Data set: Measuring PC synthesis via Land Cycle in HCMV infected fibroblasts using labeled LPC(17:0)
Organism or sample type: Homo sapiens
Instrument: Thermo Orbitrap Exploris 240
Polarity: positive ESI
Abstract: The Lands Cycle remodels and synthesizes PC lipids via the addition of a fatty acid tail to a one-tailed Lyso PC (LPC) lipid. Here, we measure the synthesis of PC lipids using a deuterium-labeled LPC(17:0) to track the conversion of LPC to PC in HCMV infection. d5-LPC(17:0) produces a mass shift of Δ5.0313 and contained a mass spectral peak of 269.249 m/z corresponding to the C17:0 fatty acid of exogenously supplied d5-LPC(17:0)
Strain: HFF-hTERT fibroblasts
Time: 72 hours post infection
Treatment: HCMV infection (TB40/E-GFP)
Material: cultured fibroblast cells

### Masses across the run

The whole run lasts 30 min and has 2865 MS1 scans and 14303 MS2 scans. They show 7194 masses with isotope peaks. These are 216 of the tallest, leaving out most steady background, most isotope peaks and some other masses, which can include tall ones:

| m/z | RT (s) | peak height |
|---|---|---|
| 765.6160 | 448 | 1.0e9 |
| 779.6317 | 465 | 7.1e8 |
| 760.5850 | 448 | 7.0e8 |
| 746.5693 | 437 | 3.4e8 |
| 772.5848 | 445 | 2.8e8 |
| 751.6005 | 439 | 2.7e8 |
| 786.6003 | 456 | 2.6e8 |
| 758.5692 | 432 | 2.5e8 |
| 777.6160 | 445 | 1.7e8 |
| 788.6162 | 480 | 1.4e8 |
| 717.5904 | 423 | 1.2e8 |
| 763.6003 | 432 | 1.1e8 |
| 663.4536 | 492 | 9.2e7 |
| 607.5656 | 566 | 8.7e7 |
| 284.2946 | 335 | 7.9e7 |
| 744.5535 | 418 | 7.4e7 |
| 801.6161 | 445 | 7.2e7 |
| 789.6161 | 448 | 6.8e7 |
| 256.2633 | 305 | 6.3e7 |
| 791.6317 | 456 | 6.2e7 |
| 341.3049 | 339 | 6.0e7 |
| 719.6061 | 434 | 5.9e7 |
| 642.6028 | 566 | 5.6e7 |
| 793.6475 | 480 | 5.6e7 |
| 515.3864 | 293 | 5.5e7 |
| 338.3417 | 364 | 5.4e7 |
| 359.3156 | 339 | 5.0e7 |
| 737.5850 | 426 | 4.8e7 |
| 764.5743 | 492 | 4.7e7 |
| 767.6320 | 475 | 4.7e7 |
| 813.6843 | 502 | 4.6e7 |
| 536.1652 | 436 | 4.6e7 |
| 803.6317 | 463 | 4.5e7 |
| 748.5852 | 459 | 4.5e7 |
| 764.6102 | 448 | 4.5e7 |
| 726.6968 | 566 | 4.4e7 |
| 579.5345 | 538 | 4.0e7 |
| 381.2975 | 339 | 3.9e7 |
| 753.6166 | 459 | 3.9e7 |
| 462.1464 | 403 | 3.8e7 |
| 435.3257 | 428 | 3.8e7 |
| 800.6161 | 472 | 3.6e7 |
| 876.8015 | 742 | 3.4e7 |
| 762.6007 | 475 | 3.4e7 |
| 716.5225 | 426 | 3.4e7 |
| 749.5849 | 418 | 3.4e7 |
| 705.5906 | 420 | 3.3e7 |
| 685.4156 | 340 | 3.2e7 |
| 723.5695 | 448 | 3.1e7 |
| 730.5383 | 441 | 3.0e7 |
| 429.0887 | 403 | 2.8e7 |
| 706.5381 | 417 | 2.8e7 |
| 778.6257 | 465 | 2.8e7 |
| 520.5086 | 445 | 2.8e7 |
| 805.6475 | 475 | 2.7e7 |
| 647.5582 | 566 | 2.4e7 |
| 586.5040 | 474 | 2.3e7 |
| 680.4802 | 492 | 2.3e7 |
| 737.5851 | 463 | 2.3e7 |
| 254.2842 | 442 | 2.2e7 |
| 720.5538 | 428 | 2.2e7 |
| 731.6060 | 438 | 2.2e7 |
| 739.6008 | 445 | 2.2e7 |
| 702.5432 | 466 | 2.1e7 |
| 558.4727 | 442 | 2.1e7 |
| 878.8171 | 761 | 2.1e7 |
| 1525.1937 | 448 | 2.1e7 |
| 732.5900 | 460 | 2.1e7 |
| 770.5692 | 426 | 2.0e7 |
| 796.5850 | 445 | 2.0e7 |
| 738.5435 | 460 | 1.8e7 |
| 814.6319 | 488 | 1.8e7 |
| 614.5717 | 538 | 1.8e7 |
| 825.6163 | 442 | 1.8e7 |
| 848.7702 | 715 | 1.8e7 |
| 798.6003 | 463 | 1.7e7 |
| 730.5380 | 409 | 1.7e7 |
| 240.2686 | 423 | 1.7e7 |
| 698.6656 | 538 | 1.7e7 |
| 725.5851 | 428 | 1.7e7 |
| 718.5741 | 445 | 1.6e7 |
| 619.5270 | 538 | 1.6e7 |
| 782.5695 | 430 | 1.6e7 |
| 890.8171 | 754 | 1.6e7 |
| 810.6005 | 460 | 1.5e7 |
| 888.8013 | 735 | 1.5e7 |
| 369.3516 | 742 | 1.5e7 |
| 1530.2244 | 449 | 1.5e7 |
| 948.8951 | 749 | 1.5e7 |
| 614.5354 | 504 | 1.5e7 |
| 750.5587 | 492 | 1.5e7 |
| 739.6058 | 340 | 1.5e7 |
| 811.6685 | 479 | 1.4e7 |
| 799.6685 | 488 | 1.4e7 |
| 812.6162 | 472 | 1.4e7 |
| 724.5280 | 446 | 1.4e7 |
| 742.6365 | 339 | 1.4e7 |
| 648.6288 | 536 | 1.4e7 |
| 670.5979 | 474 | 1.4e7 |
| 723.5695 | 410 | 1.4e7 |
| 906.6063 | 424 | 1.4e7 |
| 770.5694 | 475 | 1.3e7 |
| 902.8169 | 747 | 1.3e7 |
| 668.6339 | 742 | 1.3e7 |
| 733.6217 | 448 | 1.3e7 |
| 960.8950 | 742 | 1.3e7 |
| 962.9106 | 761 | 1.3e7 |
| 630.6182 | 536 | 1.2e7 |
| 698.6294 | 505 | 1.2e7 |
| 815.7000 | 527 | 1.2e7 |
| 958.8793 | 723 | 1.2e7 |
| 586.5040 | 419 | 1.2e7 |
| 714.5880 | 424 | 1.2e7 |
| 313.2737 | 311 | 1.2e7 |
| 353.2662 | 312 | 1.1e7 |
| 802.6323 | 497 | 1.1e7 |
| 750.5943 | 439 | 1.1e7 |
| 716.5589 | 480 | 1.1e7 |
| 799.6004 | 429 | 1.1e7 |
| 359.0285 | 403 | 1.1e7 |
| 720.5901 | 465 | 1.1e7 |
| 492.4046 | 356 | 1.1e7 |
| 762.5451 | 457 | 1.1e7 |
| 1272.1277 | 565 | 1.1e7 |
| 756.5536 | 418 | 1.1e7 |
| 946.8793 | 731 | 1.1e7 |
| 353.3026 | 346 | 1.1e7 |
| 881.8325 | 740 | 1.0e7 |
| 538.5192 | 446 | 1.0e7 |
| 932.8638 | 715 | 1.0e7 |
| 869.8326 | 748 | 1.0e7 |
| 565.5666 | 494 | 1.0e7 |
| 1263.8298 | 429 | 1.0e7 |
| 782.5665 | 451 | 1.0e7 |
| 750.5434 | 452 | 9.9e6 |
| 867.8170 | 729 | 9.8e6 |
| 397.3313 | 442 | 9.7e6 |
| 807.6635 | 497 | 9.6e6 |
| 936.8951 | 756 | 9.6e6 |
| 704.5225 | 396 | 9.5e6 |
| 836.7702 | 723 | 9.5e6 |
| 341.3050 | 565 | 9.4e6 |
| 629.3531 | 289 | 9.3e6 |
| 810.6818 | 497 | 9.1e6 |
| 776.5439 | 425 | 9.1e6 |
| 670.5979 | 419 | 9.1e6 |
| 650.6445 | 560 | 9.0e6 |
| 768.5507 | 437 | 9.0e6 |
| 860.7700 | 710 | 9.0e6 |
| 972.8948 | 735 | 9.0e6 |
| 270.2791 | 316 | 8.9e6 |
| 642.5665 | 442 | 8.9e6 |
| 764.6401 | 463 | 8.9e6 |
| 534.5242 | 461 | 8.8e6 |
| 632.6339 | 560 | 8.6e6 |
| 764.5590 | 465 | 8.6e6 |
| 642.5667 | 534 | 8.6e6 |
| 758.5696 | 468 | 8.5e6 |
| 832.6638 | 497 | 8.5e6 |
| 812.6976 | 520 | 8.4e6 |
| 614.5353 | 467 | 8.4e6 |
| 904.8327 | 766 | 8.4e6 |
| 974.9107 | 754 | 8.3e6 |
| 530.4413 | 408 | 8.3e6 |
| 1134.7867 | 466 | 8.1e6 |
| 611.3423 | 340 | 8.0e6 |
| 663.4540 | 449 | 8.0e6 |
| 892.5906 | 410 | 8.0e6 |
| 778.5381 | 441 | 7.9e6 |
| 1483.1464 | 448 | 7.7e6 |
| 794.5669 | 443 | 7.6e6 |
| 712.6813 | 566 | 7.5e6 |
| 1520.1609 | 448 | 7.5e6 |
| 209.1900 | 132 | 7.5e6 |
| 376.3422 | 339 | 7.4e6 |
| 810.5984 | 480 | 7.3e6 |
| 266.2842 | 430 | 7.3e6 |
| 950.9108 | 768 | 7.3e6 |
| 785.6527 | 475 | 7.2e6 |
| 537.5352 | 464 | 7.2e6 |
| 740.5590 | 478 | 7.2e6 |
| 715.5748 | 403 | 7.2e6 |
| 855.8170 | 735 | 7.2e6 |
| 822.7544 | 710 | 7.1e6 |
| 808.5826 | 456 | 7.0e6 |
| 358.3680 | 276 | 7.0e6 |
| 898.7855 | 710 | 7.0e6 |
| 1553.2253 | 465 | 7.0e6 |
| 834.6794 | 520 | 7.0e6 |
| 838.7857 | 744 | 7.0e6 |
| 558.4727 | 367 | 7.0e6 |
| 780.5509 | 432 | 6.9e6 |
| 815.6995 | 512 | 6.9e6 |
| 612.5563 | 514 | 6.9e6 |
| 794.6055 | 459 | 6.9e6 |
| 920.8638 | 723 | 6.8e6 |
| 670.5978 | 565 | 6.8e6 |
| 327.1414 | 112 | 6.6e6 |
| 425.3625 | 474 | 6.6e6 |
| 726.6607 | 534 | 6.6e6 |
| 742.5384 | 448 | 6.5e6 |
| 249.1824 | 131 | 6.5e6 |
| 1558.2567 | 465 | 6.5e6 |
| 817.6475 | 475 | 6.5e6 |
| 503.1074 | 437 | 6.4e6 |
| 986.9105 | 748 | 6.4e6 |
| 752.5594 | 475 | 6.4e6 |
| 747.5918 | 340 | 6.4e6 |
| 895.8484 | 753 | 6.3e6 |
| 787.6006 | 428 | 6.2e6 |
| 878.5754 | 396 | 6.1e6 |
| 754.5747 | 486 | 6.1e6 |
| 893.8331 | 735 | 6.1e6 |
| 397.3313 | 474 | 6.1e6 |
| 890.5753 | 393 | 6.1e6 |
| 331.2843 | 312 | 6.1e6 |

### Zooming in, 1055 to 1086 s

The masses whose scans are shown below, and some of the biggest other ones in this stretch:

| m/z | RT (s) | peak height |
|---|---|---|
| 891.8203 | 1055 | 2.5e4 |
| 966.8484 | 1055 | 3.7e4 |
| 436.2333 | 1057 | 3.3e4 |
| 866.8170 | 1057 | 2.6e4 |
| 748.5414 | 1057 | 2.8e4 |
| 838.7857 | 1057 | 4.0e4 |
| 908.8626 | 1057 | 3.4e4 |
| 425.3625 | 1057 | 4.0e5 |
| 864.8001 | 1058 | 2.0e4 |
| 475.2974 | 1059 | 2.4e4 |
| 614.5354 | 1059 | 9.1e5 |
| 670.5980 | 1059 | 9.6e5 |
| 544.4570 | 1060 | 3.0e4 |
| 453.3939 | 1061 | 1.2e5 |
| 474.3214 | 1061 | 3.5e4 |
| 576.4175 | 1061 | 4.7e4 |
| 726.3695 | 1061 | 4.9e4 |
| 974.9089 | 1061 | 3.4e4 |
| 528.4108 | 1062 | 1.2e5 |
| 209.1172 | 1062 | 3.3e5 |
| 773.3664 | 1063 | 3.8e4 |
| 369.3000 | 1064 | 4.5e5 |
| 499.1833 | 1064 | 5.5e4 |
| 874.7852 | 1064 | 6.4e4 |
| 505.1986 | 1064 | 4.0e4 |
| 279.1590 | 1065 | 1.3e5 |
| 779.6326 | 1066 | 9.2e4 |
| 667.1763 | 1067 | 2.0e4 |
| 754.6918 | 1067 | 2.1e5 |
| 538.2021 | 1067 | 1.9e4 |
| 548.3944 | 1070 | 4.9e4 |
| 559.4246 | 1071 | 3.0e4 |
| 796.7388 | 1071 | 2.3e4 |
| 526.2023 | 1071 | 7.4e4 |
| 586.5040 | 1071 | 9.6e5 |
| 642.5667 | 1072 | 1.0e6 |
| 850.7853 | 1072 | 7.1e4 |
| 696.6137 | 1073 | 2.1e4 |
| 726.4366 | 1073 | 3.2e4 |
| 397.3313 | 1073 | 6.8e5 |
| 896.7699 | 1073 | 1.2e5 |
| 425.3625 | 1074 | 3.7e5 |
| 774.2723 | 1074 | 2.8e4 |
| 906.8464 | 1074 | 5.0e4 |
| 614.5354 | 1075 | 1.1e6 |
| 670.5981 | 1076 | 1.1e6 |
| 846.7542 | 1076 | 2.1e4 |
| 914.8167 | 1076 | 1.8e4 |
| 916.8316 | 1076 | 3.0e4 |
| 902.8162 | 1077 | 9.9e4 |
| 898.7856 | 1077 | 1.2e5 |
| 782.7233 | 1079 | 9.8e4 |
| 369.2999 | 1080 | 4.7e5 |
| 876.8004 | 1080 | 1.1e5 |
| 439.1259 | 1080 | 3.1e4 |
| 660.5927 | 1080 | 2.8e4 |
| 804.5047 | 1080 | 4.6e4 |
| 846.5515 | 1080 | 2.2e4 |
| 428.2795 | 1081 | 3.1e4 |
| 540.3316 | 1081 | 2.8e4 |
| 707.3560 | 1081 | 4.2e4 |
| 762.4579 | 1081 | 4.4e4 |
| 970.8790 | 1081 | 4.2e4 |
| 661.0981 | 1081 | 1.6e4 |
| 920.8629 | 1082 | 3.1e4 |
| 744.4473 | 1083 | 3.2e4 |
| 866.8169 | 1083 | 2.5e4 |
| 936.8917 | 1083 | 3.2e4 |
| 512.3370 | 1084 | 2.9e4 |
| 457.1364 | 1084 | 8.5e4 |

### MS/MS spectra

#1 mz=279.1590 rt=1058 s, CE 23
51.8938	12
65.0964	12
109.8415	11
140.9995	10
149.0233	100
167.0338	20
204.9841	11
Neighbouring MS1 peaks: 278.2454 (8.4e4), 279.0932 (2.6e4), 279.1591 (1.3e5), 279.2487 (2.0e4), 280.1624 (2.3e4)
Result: C16H23O4+; most likely C16H22O4 as [M+H]+. No structure assigned. Confidence 0.95. Class: Benzene and substituted derivatives.
Chance of each structure for C16H22O4 [M+H]+:
  Diisobutyl phthalate, CC(C)COC(=O)c1ccccc1C(=O)OCC(C)C 0.18
  Octyl hydrogen phthalate, CCCCCCCCOC(=O)c1ccccc1C(=O)O 0.05
  Dibutyl phthalate, CCCCOC(=O)c1ccccc1C(=O)OCCCC 0.04
  none of these 0.73
Peaks:
  149.0233 C8H5O3+
  167.0338 C8H7O4+

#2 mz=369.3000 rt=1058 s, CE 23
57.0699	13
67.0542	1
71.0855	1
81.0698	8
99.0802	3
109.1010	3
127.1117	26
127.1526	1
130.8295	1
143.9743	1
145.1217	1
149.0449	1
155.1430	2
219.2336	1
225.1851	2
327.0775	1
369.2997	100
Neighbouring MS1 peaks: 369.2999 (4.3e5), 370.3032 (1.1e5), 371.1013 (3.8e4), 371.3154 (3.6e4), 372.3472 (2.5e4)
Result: The ion is C22H41O4+. Confidence 1.00. Class: Fatty Acyls.
Peaks:
  57.0699 C4H9+
  81.0698 C6H9+
  99.0802 C6H11O+
  109.1010 C8H13+
  127.1117 C8H15O+
  155.1430 C10H19O+
  225.1851 C14H25O2+
  369.2997 precursor

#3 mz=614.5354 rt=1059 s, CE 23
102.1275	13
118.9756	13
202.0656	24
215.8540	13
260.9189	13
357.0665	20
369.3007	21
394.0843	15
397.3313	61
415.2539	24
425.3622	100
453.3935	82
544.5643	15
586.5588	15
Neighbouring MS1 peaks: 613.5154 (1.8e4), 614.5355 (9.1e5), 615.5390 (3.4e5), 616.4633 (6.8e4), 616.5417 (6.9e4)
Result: C36H72NO6+; most likely C36H68O6 as [M+NH4]+. No structure assigned. Confidence 0.96. Class: Glycerolipids.
Peaks:
  369.3007 C22H41O4+
  397.3313 C24H45O4+
  425.3622 C26H49O4+
  453.3935 C28H53O4+

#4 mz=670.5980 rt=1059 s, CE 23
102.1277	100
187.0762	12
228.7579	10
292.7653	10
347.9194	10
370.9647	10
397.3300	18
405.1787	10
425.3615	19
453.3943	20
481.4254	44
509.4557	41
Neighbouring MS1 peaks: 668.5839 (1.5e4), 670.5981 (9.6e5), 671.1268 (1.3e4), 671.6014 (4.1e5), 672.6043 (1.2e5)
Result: The ion is C40H80NO6+. Confidence 0.99. Class: Glycerolipids.
Peaks:
  187.0762 C12H11O2+
  397.3300 C24H45O4+
  425.3615 C26H49O4+
  453.3943 C28H53O4+
  481.4254 C30H57O4+
  509.4557 C32H61O4+

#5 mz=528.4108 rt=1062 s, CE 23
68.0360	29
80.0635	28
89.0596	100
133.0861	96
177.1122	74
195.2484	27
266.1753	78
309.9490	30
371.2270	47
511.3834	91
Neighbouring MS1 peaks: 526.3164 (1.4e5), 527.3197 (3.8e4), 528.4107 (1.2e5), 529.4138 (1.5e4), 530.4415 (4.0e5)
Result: The ion is C26H58NO9+. Confidence 0.98. Class: Organooxygen compounds.
Peaks:
  89.0596 C4H9O2+
  133.0861 C6H13O3+
  177.1122 C8H17O4+
  266.1753 C15H24NO3+
  371.2270 C16H35O9+
  511.3834 C26H55O9+

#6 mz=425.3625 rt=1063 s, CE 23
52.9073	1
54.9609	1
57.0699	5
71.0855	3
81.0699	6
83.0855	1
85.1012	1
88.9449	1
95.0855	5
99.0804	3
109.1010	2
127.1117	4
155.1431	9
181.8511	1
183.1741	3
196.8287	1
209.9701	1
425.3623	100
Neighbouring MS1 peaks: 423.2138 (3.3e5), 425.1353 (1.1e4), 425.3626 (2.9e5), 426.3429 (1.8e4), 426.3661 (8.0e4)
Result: The ion is C26H49O4+. Possibly formed in the source. Confidence 1.00.
Peaks:
  57.0699 C4H9+
  71.0855 C5H11+
  81.0699 C6H9+
  83.0855 C6H11+
  85.1012 C6H13+
  95.0855 C7H11+
  99.0804 C6H11O+
  109.1010 C8H13+
  127.1117 C8H15O+
  155.1431 C10H19O+
  183.1741 C12H23O+
  425.3623 precursor

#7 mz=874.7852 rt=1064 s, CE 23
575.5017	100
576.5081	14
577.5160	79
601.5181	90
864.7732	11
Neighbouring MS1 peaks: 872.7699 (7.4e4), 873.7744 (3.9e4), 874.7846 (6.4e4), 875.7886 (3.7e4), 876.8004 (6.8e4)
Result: Lipid: TG 52:3 (C55H100O6, [M+NH4]+).
Peaks:
  575.5017 C37H67O4+
  601.5181 C39H69O4+

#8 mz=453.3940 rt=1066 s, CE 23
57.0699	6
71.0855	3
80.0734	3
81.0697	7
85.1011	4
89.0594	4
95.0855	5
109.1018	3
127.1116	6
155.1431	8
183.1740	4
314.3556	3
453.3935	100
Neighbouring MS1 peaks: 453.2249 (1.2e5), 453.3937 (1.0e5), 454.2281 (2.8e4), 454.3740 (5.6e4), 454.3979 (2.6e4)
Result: The ion is C28H53O4+. Possibly formed in the source. Confidence 0.94.
Peaks:
  57.0699 C4H9+
  71.0855 C5H11+
  81.0697 C6H9+
  85.1011 C6H13+
  95.0855 C7H11+
  109.1018 C8H13+
  127.1116 C8H15O+
  155.1431 C10H19O+
  183.1740 C12H23O+
  453.3935 precursor

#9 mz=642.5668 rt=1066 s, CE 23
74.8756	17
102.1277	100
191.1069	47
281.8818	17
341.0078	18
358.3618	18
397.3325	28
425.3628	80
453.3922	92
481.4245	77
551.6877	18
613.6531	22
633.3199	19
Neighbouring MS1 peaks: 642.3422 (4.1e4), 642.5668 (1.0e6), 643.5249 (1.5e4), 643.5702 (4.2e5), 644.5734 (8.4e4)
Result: The ion is C38H76NO6+. Confidence 1.00. Class: Glycerolipids.
Peaks:
  191.1069 C12H15O2+
  425.3628 C26H49O4+
  481.4245 C30H57O4+

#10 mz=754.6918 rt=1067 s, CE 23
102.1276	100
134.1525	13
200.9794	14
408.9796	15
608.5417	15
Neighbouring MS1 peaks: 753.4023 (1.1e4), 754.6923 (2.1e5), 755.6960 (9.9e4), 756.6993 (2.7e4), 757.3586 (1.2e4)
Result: The ion is C46H92NO6+. Confidence 0.93.

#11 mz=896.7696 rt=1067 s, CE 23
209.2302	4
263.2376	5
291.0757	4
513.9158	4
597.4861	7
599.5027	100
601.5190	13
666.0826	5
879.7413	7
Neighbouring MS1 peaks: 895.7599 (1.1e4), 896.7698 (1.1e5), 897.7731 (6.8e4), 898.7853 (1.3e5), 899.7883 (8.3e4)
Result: Lipid: TG 54:6 (C57H98O6, [M+NH4]+).
Peaks:
  263.2376 C18H31O+
  597.4861 C39H65O4+
  599.5027 C39H67O4+
  601.5190 C39H69O4+
  879.7413 C57H99O6+

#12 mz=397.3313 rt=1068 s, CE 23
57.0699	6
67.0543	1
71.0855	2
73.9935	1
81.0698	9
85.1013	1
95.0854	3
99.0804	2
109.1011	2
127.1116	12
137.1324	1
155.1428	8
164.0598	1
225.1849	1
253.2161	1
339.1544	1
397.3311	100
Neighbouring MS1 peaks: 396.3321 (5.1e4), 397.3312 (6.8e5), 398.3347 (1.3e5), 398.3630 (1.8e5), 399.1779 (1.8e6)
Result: The ion is C24H45O4+. Confidence 0.99. Class: Fatty Acyls.
Peaks:
  57.0699 C4H9+
  67.0543 C5H7+
  71.0855 C5H11+
  81.0698 C6H9+
  85.1013 C6H13+
  95.0854 C7H11+
  99.0804 C6H11O+
  109.1011 C8H13+
  127.1116 C8H15O+
  137.1324 C10H17+
  155.1428 C10H19O+
  225.1849 C14H25O2+
  253.2161 C16H29O2+
  397.3311 precursor

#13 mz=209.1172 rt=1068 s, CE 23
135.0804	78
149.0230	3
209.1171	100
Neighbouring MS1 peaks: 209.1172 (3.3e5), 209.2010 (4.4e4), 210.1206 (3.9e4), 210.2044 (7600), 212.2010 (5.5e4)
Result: The ion is C12H17O3+. Possibly formed in the source. Confidence 0.99.
Peaks:
  135.0804 C9H11O+
  209.1171 precursor

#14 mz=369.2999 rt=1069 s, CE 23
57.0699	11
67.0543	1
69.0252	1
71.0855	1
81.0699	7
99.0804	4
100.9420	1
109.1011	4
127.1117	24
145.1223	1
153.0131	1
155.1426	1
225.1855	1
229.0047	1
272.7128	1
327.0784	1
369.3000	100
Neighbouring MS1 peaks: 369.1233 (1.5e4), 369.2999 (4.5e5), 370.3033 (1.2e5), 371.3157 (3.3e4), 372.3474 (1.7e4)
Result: The ion is C22H41O4+. Confidence 1.00. Class: Fatty Acyls.
Peaks:
  57.0699 C4H9+
  67.0543 C5H7+
  71.0855 C5H11+
  81.0699 C6H9+
  99.0804 C6H11O+
  109.1011 C8H13+
  127.1117 C8H15O+
  145.1223 C8H17O2+
  155.1426 C10H19O+
  225.1855 C14H25O2+
  369.3000 precursor

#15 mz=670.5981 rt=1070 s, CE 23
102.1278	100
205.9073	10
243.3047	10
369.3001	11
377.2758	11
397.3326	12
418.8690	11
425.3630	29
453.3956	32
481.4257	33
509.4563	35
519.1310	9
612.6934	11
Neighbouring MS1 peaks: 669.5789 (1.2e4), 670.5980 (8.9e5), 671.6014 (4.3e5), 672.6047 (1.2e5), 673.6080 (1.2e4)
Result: The ion is C40H80NO6+. Confidence 0.99. Class: Glycerolipids.
Peaks:
  369.3001 C22H41O4+
  425.3630 C26H49O4+
  481.4257 C30H57O4+
  509.4563 C32H61O4+

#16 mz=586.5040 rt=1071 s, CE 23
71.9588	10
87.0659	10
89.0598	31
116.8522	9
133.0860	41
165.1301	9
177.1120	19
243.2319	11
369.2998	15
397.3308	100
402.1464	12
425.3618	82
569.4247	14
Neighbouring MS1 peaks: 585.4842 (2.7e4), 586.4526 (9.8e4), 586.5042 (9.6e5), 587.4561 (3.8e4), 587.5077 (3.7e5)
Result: Tentative composition C34H68NO6+.
Peaks:
  243.2319 C15H31O2+
  369.2998 C22H41O4+
  397.3308 C24H45O4+
  425.3618 C26H49O4+

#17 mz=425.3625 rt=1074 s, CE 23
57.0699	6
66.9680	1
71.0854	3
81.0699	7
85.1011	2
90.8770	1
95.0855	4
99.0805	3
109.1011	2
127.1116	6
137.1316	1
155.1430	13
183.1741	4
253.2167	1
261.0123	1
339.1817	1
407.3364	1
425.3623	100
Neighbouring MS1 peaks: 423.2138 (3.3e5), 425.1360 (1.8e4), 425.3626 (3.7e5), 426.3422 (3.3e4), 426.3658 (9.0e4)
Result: The ion is C26H49O4+. Possibly formed in the source. Confidence 1.00.
Peaks:
  57.0699 C4H9+
  71.0854 C5H11+
  81.0699 C6H9+
  85.1011 C6H13+
  95.0855 C7H11+
  99.0805 C6H11O+
  109.1011 C8H13+
  127.1116 C8H15O+
  137.1316 C10H17+
  155.1430 C10H19O+
  183.1741 C12H23O+
  253.2167 C16H29O2+
  425.3623 precursor

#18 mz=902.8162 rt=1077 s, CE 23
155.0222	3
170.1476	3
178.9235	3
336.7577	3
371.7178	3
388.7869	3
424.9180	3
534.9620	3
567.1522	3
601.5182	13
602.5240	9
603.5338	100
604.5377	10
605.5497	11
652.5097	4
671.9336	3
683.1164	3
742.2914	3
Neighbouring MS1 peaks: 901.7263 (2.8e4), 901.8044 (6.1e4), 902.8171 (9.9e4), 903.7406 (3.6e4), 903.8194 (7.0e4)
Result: triacylglycerol; TG 54:3; C57H104O6; [M+NH4]+.
Peaks:
  601.5182 C39H69O4+
  603.5338 C39H71O4+
  605.5497 C39H73O4+

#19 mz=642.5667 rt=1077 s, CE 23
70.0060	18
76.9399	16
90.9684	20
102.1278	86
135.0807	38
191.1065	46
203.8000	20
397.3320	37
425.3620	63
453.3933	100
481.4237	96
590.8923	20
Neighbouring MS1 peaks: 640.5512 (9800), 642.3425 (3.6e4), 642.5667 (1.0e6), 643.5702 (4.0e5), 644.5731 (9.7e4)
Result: The ion is C38H76NO6+. Confidence 1.00. Class: Glycerolipids.
Peaks:
  135.0807 C9H11O+
  191.1065 C12H15O2+
  397.3320 C24H45O4+
  425.3620 C26H49O4+
  453.3933 C28H53O4+
  481.4237 C30H57O4+

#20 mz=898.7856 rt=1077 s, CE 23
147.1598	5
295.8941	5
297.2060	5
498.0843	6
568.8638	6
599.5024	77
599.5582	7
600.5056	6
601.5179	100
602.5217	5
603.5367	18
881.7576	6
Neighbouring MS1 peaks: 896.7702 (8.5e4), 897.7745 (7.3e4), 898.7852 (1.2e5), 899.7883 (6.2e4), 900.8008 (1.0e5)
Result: triacylglycerol; TG 54:5; C57H100O6; [M+NH4]+.
Peaks:
  297.2060 C17H29O4+
  599.5024 C39H67O4+
  601.5179 C39H69O4+
  881.7576 C57H101O6+

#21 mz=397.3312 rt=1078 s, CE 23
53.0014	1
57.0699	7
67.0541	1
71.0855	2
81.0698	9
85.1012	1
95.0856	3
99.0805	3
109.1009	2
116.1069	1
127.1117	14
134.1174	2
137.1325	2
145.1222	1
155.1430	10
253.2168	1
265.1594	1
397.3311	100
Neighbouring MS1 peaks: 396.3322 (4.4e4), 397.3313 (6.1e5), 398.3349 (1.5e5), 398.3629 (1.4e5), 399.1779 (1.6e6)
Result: The ion is C24H45O4+. Confidence 0.99. Class: Fatty Acyls. Possibly formed in the source.
Peaks:
  53.0014 C3HO+
  57.0699 C4H9+
  67.0541 C5H7+
  71.0855 C5H11+
  81.0698 C6H9+
  85.1012 C6H13+
  95.0856 C7H11+
  99.0805 C6H11O+
  109.1009 C8H13+
  127.1117 C8H15O+
  137.1325 C10H17+
  145.1222 C8H17O2+
  155.1430 C10H19O+
  253.2168 C16H29O2+
  397.3311 precursor

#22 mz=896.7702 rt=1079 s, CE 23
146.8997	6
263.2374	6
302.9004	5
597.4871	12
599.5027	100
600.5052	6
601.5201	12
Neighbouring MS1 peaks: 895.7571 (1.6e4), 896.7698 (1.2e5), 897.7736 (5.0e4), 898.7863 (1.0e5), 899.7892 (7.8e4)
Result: Level 3: TG 54:6 | C57H98O6 | [M+NH4]+.
Peaks:
  263.2374 C18H31O+
  597.4871 C39H65O4+
  599.5027 C39H67O4+
  601.5201 C39H69O4+

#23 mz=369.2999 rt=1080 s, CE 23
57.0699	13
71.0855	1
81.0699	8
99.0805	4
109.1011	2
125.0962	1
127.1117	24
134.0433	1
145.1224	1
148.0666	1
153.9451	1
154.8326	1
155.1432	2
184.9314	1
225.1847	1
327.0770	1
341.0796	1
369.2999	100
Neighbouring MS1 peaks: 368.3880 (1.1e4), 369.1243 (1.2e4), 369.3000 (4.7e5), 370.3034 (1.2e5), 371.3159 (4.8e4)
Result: The ion is C22H41O4+. Confidence 1.00. Class: Fatty Acyls. Possibly formed in the source.
Peaks:
  57.0699 C4H9+
  71.0855 C5H11+
  81.0699 C6H9+
  99.0805 C6H11O+
  109.1011 C8H13+
  127.1117 C8H15O+
  145.1224 C8H17O2+
  155.1432 C10H19O+
  225.1847 C14H25O2+
  369.2999 precursor

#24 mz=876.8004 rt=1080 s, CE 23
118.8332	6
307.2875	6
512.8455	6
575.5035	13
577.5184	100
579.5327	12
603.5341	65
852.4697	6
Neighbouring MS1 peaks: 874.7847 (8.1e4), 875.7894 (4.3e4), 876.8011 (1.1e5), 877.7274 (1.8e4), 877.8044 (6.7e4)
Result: Lipid: TG 52:2 (C55H102O6, [M+NH4]+).
Peaks:
  575.5035 C37H67O4+
  577.5184 C37H69O4+
  603.5341 C39H71O4+

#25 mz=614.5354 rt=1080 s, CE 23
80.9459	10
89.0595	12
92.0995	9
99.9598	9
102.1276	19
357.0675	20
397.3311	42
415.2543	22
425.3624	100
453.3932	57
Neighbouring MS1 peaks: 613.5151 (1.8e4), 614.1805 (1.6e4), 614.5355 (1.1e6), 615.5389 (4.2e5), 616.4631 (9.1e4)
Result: C36H72NO6+; most likely C36H68O6 as [M+NH4]+. No structure assigned. Confidence 0.96. Class: Glycerolipids.
Peaks:
  397.3311 C24H45O4+
  425.3624 C26H49O4+
  453.3932 C28H53O4+

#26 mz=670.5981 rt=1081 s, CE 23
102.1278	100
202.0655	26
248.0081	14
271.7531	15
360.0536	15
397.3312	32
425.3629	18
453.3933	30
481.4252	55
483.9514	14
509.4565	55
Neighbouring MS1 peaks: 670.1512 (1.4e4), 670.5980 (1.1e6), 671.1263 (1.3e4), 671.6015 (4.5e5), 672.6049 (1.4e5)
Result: The ion is C40H80NO6+. Confidence 0.99. Class: Glycerolipids.
Peaks:
  397.3312 C24H45O4+
  425.3629 C26H49O4+
  453.3933 C28H53O4+
  481.4252 C30H57O4+
  509.4565 C32H61O4+

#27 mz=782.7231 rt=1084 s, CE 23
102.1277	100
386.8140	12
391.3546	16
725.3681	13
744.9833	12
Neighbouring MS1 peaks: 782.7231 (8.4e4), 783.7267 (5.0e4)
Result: The ion is C48H96NO6+. Confidence 0.96.

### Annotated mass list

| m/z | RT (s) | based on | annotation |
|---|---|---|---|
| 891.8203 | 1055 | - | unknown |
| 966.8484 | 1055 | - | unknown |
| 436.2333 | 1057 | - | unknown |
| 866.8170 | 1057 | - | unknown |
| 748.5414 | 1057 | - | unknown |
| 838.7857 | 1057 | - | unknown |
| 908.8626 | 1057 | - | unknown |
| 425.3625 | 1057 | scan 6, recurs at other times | C26H49O4+ (perhaps background, or a peak's tail) |
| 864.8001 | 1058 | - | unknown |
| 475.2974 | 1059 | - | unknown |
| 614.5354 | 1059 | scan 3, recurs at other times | probably C36H68O6 [M+NH4]+ (perhaps background, or a peak's tail) |
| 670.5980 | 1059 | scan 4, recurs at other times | C40H80NO6+ (perhaps background, or a peak's tail) |
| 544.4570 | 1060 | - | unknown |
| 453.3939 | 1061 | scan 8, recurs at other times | C28H53O4+ (perhaps background, or a peak's tail) |
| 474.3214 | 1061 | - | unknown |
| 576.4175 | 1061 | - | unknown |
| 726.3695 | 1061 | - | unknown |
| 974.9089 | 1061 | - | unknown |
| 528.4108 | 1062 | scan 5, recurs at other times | C26H58NO9+ (perhaps background, or a peak's tail) |
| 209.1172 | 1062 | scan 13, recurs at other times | C12H17O3+ (perhaps background, or a peak's tail) |
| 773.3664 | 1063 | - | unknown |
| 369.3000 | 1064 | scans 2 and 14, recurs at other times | C22H41O4+ (perhaps background, or a peak's tail) |
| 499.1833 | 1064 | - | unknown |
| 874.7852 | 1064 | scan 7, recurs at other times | TG 52:3, C55H100O6 [M+NH4]+ (perhaps background, or a peak's tail) |
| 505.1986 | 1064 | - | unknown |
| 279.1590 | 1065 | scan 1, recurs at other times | probably C16H22O4 [M+H]+ (perhaps background, or a peak's tail) |
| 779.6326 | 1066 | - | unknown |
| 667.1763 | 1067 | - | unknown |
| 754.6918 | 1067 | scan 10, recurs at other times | C46H92NO6+ (perhaps background, or a peak's tail) |
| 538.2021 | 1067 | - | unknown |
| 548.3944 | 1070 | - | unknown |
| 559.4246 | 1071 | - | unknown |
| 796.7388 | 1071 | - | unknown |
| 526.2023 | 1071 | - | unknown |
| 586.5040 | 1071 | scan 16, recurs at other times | tentatively C34H68NO6+ (perhaps background, or a peak's tail) |
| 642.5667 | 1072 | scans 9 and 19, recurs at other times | C38H76NO6+ (perhaps background, or a peak's tail) |
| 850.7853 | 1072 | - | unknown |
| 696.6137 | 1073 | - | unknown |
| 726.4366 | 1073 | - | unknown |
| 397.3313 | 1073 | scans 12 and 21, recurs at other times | C24H45O4+ (perhaps background, or a peak's tail) |
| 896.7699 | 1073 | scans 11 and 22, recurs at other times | TG 54:6, C57H98O6 [M+NH4]+ (perhaps background, or a peak's tail) |
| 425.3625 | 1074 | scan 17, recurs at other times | C26H49O4+ (perhaps background, or a peak's tail) |
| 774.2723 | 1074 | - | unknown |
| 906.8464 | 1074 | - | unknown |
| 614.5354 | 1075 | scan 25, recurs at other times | probably C36H68O6 [M+NH4]+ (perhaps background, or a peak's tail) |
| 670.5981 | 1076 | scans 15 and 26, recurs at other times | C40H80NO6+ (perhaps background, or a peak's tail) |
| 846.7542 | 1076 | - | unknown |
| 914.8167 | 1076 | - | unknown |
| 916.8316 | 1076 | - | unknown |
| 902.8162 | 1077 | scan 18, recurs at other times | TG 54:3, C57H104O6 [M+NH4]+ (perhaps background, or a peak's tail) |
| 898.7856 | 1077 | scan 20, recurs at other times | TG 54:5, C57H100O6 [M+NH4]+ (perhaps background, or a peak's tail) |
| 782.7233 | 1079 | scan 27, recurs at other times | C48H96NO6+ (perhaps background, or a peak's tail) |
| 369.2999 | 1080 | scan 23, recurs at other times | C22H41O4+ (perhaps background, or a peak's tail) |
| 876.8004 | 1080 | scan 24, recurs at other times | TG 52:2, C55H102O6 [M+NH4]+ (perhaps background, or a peak's tail) |
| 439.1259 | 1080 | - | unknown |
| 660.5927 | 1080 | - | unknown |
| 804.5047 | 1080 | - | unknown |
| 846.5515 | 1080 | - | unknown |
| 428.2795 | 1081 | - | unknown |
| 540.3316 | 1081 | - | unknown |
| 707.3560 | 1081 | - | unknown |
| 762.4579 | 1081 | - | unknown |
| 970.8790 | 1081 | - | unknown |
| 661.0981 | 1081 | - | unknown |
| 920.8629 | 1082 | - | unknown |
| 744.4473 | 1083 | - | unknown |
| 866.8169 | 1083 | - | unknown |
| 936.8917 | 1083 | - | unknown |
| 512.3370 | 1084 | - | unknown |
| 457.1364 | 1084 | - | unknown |